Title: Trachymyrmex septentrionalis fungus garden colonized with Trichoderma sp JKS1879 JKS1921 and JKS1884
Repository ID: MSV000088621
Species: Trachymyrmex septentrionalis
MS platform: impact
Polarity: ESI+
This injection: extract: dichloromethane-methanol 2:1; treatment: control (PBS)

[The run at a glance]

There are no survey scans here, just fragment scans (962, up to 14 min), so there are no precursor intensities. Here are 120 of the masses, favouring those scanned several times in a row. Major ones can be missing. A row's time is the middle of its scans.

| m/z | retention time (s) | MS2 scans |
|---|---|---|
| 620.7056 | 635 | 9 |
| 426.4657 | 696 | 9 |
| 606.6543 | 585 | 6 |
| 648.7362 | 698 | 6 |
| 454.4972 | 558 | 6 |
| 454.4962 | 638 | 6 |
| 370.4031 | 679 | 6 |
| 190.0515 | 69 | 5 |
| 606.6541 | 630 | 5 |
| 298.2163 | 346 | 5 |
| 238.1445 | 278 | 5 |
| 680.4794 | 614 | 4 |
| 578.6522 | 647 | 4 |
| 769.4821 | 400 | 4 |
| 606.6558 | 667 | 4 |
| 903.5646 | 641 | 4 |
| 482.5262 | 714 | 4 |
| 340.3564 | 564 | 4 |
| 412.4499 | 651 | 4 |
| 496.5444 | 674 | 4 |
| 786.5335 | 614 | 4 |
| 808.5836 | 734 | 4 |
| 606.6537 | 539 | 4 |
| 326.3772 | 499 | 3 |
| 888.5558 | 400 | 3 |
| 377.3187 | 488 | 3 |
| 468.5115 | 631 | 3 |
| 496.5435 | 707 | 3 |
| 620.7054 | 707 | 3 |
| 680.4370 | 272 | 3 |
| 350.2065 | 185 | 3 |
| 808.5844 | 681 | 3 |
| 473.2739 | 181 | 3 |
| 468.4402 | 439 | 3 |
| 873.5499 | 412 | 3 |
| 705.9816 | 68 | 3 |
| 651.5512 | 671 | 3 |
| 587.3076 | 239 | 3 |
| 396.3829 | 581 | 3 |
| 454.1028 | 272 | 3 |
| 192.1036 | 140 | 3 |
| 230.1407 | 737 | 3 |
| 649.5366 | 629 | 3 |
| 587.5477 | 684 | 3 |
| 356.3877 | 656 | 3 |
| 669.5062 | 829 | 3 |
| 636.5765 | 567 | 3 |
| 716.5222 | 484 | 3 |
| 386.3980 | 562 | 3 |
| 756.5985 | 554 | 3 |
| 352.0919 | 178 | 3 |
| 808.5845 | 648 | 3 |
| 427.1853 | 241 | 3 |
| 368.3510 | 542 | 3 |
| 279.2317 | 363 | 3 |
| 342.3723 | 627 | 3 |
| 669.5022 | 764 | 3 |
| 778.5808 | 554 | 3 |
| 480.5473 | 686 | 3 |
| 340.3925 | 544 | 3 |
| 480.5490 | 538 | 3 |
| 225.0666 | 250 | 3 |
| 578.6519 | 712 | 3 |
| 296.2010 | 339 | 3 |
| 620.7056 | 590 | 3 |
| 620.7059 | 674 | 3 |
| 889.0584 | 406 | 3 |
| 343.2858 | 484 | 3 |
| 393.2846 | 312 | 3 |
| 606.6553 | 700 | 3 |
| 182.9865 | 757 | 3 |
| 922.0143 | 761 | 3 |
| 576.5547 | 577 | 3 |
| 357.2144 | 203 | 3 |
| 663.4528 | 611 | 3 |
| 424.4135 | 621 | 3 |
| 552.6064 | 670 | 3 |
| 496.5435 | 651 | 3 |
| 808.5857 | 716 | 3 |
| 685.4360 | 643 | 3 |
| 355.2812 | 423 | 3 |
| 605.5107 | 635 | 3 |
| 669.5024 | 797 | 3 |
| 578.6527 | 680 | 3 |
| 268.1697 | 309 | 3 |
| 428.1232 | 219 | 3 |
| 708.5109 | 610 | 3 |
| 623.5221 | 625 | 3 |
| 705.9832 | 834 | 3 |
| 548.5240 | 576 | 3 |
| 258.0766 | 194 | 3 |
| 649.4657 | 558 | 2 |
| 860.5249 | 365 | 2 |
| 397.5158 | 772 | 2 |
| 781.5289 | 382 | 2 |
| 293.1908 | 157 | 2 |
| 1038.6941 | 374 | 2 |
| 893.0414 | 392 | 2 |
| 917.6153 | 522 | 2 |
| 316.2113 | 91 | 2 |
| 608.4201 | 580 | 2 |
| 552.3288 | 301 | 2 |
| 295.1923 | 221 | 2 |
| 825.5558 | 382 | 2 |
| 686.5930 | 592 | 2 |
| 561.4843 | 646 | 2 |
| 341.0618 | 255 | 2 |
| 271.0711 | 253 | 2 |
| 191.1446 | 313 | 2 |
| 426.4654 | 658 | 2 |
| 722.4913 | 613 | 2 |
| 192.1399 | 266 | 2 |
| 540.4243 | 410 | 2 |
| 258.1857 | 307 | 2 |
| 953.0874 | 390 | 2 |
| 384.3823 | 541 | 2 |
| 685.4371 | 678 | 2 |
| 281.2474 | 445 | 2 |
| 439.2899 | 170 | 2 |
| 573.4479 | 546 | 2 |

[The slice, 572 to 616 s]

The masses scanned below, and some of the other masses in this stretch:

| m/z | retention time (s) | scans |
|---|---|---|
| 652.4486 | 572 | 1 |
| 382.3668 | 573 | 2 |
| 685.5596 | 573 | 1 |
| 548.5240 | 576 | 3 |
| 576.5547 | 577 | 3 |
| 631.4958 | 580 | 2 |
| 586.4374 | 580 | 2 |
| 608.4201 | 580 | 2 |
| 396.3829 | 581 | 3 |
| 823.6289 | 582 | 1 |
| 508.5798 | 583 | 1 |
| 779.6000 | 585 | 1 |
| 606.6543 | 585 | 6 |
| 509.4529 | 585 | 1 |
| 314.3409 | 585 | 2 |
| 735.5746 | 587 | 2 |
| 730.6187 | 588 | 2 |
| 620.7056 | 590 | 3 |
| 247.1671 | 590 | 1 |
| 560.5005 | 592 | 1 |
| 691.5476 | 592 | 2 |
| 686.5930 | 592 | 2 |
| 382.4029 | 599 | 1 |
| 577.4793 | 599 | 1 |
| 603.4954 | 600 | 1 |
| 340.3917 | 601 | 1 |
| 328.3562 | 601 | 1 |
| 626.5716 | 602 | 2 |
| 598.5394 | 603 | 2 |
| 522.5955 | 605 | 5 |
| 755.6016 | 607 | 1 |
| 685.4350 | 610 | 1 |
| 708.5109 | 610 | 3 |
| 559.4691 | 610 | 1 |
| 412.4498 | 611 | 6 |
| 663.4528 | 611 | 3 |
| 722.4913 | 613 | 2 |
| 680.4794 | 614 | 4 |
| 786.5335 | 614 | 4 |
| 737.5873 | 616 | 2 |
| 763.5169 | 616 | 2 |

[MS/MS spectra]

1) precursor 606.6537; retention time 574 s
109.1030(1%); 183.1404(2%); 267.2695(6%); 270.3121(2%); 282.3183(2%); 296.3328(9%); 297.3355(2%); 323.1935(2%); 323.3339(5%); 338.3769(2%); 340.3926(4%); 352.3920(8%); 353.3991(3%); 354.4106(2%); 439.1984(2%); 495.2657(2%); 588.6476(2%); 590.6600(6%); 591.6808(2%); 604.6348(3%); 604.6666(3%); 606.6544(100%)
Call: Best ion formula, uncertain: C41H84NO+.

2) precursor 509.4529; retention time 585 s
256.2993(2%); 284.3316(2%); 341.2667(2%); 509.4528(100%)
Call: Composition C30H62NaO4+; not identified further. Another ion of the same compound would help confirm this.

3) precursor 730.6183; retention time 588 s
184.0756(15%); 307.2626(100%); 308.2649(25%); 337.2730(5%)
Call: Best ion formula, uncertain: C42H84NO8+.
Possible structures for C42H80O8 [M+NH4]+ (probability):
  0.21 CCCCCC=CCC=CCCCCCCCC(=O)OCCOCCOCCOCCOCCOCCOCCCCCCCCCCCC (in silico)
  0.79 none of these
Annotated peaks:
  337.2730 C21H37O3+
  307.2626 C20H35O2+
  184.0756 C12H10NO+

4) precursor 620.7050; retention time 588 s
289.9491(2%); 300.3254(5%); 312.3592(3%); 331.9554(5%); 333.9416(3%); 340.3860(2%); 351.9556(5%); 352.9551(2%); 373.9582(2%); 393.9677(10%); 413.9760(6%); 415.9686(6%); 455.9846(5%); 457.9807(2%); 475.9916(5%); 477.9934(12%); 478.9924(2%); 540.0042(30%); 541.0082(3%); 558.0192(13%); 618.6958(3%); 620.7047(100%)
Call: Likely inorganic or metal-containing ion.

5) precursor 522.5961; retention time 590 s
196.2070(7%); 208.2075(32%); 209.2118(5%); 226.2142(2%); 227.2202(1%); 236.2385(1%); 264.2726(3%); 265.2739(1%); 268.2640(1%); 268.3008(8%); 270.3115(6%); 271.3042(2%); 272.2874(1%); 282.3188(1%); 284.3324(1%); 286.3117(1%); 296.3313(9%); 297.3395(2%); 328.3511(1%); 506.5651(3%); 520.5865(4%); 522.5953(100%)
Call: Ranked ion formulas (unconfirmed): C36H76N+, score 0.75. If C36H76N+: peaks explained: 506.5651 C35H72N+, 296.3313 C20H42N+, 282.3188 C19H40N+, 268.3008 C18H38N+.

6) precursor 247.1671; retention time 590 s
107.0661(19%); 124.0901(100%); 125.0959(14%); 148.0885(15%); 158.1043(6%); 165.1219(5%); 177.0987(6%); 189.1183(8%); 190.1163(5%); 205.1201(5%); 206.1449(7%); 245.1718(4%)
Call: Best ion formula, uncertain: C12H19N6+. A better scan would help confirm this. Some main peaks are unassigned, so the spectrum may be mixed.

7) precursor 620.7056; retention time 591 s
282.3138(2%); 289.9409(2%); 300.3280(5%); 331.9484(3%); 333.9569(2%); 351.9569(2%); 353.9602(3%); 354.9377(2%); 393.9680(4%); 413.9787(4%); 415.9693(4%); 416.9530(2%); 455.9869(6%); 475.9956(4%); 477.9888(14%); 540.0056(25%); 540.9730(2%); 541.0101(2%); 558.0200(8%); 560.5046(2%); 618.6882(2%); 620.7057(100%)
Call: Likely inorganic or metal-containing ion.

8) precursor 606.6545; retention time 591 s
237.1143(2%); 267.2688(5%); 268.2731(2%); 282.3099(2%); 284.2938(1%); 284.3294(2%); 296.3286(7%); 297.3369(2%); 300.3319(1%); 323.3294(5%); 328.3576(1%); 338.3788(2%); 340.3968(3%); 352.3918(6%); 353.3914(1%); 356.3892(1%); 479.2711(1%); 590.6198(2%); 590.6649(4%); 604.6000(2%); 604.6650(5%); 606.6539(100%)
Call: Likely siloxane background ion. A better scan would help confirm this.

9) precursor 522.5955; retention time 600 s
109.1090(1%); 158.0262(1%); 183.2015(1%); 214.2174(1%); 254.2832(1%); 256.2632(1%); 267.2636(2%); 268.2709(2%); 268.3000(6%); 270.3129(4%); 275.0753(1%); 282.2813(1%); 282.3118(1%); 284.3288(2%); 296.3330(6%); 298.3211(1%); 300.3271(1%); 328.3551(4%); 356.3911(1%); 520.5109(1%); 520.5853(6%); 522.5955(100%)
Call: Best ion formula, uncertain: C36H76N+.

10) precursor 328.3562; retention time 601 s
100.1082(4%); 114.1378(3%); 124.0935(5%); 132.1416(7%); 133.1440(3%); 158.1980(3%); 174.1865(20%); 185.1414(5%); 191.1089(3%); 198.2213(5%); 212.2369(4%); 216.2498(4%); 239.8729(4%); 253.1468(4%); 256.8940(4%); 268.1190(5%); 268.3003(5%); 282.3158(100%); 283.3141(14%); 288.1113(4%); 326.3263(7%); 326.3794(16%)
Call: Best ion formula, uncertain: C21H46NO+. The call may need more than this one scan.
Annotated peaks:
  282.3158 C19H40N+ (loss of C2H6O)
  268.3003 C18H38N+ (loss of C3H8O)
  212.2369 C14H30N+
  198.2213 C13H28N+
  174.1865 C10H24NO+

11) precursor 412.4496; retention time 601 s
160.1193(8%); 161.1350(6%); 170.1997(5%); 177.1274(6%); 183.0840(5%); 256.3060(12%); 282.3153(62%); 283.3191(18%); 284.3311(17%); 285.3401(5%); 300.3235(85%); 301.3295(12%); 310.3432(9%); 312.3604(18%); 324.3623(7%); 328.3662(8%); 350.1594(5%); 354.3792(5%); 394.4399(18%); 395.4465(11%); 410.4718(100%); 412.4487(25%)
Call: Best ion formula, uncertain: C27H58NO+. A better scan would help confirm this.

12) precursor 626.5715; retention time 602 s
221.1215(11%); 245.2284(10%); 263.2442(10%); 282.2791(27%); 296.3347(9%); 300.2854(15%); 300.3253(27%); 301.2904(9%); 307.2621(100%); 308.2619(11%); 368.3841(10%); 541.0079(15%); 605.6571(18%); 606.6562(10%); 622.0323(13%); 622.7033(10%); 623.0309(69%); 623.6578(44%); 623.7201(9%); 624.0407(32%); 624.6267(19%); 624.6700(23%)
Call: Best ion formula, uncertain: C38H76NO5+. Some main peaks are unassigned, so the spectrum may be mixed.

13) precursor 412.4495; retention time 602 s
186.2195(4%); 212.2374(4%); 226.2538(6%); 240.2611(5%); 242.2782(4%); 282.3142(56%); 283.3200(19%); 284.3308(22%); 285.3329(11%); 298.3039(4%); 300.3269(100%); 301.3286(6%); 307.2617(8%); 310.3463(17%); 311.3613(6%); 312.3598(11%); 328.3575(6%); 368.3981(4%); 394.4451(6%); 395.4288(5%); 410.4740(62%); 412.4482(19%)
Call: Best ion formula, uncertain: C27H58NO+. A better scan would help confirm this.

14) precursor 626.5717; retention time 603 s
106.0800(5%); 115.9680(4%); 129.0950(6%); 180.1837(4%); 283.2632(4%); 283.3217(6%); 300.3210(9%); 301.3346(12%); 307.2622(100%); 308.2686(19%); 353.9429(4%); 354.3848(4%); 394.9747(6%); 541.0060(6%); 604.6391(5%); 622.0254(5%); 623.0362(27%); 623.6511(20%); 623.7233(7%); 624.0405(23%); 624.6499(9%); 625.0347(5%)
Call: Best ion formula, uncertain: C38H76NO5+. A better scan would help confirm this.

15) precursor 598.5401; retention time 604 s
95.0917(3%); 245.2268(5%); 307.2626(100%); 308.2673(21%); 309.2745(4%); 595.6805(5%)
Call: Best ion formula, uncertain: C36H72NO5+.
Annotated peaks:
  307.2626 C20H35O2+
  245.2268 C18H29+

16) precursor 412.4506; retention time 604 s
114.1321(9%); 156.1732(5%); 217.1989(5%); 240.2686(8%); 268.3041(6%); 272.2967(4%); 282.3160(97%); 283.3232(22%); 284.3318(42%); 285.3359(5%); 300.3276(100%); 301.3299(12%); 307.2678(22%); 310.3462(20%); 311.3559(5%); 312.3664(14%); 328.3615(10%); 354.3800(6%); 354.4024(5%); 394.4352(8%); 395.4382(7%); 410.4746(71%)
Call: Best ion formula, uncertain: C27H58NO+.
Annotated peaks:
  328.3615 C21H46NO+ (loss of C6H12)
  312.3664 C21H46N+
  310.3462 C21H44N+
  300.3276 C19H42NO+
  284.3318 C19H42N+
  282.3160 C19H40N+
  272.2967 C17H38NO+
  240.2686 C16H34N+

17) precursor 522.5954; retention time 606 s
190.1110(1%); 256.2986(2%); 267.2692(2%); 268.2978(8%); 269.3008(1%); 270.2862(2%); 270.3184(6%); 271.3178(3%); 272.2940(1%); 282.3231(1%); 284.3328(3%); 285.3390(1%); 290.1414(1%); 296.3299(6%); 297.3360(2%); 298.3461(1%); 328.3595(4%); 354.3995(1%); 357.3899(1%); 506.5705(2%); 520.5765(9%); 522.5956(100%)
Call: Best ion formula, uncertain: C36H76N+.

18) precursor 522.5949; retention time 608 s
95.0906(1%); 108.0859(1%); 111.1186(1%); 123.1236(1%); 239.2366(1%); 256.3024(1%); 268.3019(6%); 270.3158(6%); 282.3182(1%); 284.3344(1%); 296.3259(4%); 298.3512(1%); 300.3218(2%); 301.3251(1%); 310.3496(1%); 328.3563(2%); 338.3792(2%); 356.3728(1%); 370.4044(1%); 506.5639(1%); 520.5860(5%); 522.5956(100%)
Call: Best ion formula, uncertain: C36H76N+.

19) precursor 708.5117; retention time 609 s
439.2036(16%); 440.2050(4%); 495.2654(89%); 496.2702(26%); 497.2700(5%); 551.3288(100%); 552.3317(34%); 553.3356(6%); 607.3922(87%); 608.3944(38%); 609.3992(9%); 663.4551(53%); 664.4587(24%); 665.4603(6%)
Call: Precursor loses C2H7N to 663.4551. Ranked ion formulas (unconfirmed): C37H75NO9P+, score 0.13.

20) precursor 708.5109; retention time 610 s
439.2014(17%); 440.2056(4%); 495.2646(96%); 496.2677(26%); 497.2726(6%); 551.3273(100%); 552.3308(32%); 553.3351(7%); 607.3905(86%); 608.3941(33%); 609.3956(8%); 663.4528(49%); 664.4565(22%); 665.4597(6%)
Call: Ranked ion formulas (unconfirmed): C37H75NO9P+, score 0.11.

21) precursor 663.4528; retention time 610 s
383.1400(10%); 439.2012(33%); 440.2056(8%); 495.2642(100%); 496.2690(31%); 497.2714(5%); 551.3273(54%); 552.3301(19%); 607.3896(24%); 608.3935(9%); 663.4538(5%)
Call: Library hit: Tris(2,4-di-tert-butylphenyl)phosphate; C42H63O4P; [M+H]+; CC(C)(C)c1ccc(OP(=O)(Oc2ccc(C(C)(C)C)cc2C(C)(C)C)Oc2ccc(C(C)(C)C)cc2C(C)(C)C)c(C(C)(C)C)c1. Belongs to Organic acids and derivatives > Organic phosphoric acids and derivatives.
Annotated peaks:
  663.4538 precursor
  607.3896 C38H56O4P+ (loss of C4H8)
  551.3273 C34H48O4P+
  383.1400 C22H24O4P+

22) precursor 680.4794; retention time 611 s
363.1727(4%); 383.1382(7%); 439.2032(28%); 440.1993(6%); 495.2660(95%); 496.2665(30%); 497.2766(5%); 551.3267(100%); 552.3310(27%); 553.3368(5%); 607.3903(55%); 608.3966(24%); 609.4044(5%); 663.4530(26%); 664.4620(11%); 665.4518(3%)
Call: Elutes with scan 21, and the two masses fit one molecule, C42H63O4P, as [M+H]+ there and [M+NH4]+ here. That would make the ion C42H67NO4P+.
Annotated peaks:
  664.4620 C42H65O4P+•
  663.4530 C42H64O4P+ (loss of NH3)
  607.3903 C38H56O4P+ (loss of C4H11N)
  495.2660 C30H40O4P+
  440.1993 C25H31NO4P+
  439.2032 C26H32O4P+

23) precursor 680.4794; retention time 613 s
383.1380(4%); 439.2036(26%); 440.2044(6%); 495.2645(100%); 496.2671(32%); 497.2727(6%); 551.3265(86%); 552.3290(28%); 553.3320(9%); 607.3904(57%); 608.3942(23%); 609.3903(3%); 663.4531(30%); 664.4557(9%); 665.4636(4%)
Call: Appears at about the same time as scan 21, and the two masses fit one molecule, C42H63O4P, as [M+H]+ there and [M+NH4]+ here. So this ion is probably C42H67NO4P+.

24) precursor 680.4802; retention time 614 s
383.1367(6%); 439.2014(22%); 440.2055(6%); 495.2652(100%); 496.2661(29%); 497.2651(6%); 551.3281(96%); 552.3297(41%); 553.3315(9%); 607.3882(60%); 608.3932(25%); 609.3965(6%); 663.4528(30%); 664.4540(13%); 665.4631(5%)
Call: Appears at about the same time as scan 21, and together they fit one molecule, C42H63O4P, as [M+H]+ there and [M+NH4]+ here. So this ion is probably C42H67NO4P+.
Annotated peaks:
  663.4528 C42H64O4P+ (loss of NH3)
  551.3281 C34H48O4P+
  495.2652 C30H40O4P+

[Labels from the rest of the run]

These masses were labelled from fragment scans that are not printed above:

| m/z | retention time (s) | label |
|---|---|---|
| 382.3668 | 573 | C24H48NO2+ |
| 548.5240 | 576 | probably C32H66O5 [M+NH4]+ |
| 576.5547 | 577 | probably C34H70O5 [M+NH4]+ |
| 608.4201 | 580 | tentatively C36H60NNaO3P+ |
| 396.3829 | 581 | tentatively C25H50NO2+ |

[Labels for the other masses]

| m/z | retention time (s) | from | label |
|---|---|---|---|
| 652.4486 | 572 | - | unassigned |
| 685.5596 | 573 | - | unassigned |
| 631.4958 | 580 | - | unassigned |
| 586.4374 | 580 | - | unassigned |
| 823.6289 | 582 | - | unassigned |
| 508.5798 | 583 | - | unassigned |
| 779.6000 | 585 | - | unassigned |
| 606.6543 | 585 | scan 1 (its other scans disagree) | tentatively C41H84NO+ |
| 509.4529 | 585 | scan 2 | probably C30H62NaO4+ |
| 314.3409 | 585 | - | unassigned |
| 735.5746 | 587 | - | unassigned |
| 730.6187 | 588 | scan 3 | tentatively C42H84NO8+ |
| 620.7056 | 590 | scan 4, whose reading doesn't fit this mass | unassigned |
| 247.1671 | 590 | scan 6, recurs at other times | tentatively C12H19N6+ (the spectrum may be mixed) (perhaps background, or a peak's tail) |
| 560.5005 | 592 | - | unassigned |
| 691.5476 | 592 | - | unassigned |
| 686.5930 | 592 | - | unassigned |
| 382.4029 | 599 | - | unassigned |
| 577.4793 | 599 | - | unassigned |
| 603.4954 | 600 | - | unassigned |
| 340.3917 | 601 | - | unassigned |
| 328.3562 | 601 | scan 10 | tentatively C21H46NO+ |
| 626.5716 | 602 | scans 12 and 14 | tentatively C38H76NO5+ (the spectrum may be mixed) |
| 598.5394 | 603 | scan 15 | tentatively C36H72NO5+ |
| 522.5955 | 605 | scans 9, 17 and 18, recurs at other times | tentatively C36H76N+ (perhaps background, or a peak's tail) |
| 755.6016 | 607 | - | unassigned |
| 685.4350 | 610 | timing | probably [M+Na]+ of the molecule that gives 663.4528 (putatively Tris(2,4-di-tert-butylphenyl)phosphate), usually a lab contaminant |
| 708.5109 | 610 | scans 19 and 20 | unassigned |
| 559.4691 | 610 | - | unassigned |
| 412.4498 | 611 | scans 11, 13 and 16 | tentatively C27H58NO+ |
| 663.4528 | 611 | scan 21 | putatively Tris(2,4-di-tert-butylphenyl)phosphate, C42H63O4P [M+H]+, usually a lab contaminant |
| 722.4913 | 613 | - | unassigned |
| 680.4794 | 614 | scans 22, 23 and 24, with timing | probably [M+NH4]+ of the molecule that gives 663.4528 (putatively Tris(2,4-di-tert-butylphenyl)phosphate), usually a lab contaminant |
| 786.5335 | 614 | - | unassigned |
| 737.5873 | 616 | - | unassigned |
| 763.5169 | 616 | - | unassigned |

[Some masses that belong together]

- At 611 s, 3 masses probably come from one molecule, putatively Tris(2,4-di-tert-butylphenyl)phosphate (C42H63O4P), usually a lab contaminant: 663.4528 [M+H]+, 685.4350 [M+Na]+ and 680.4794 [M+NH4]+.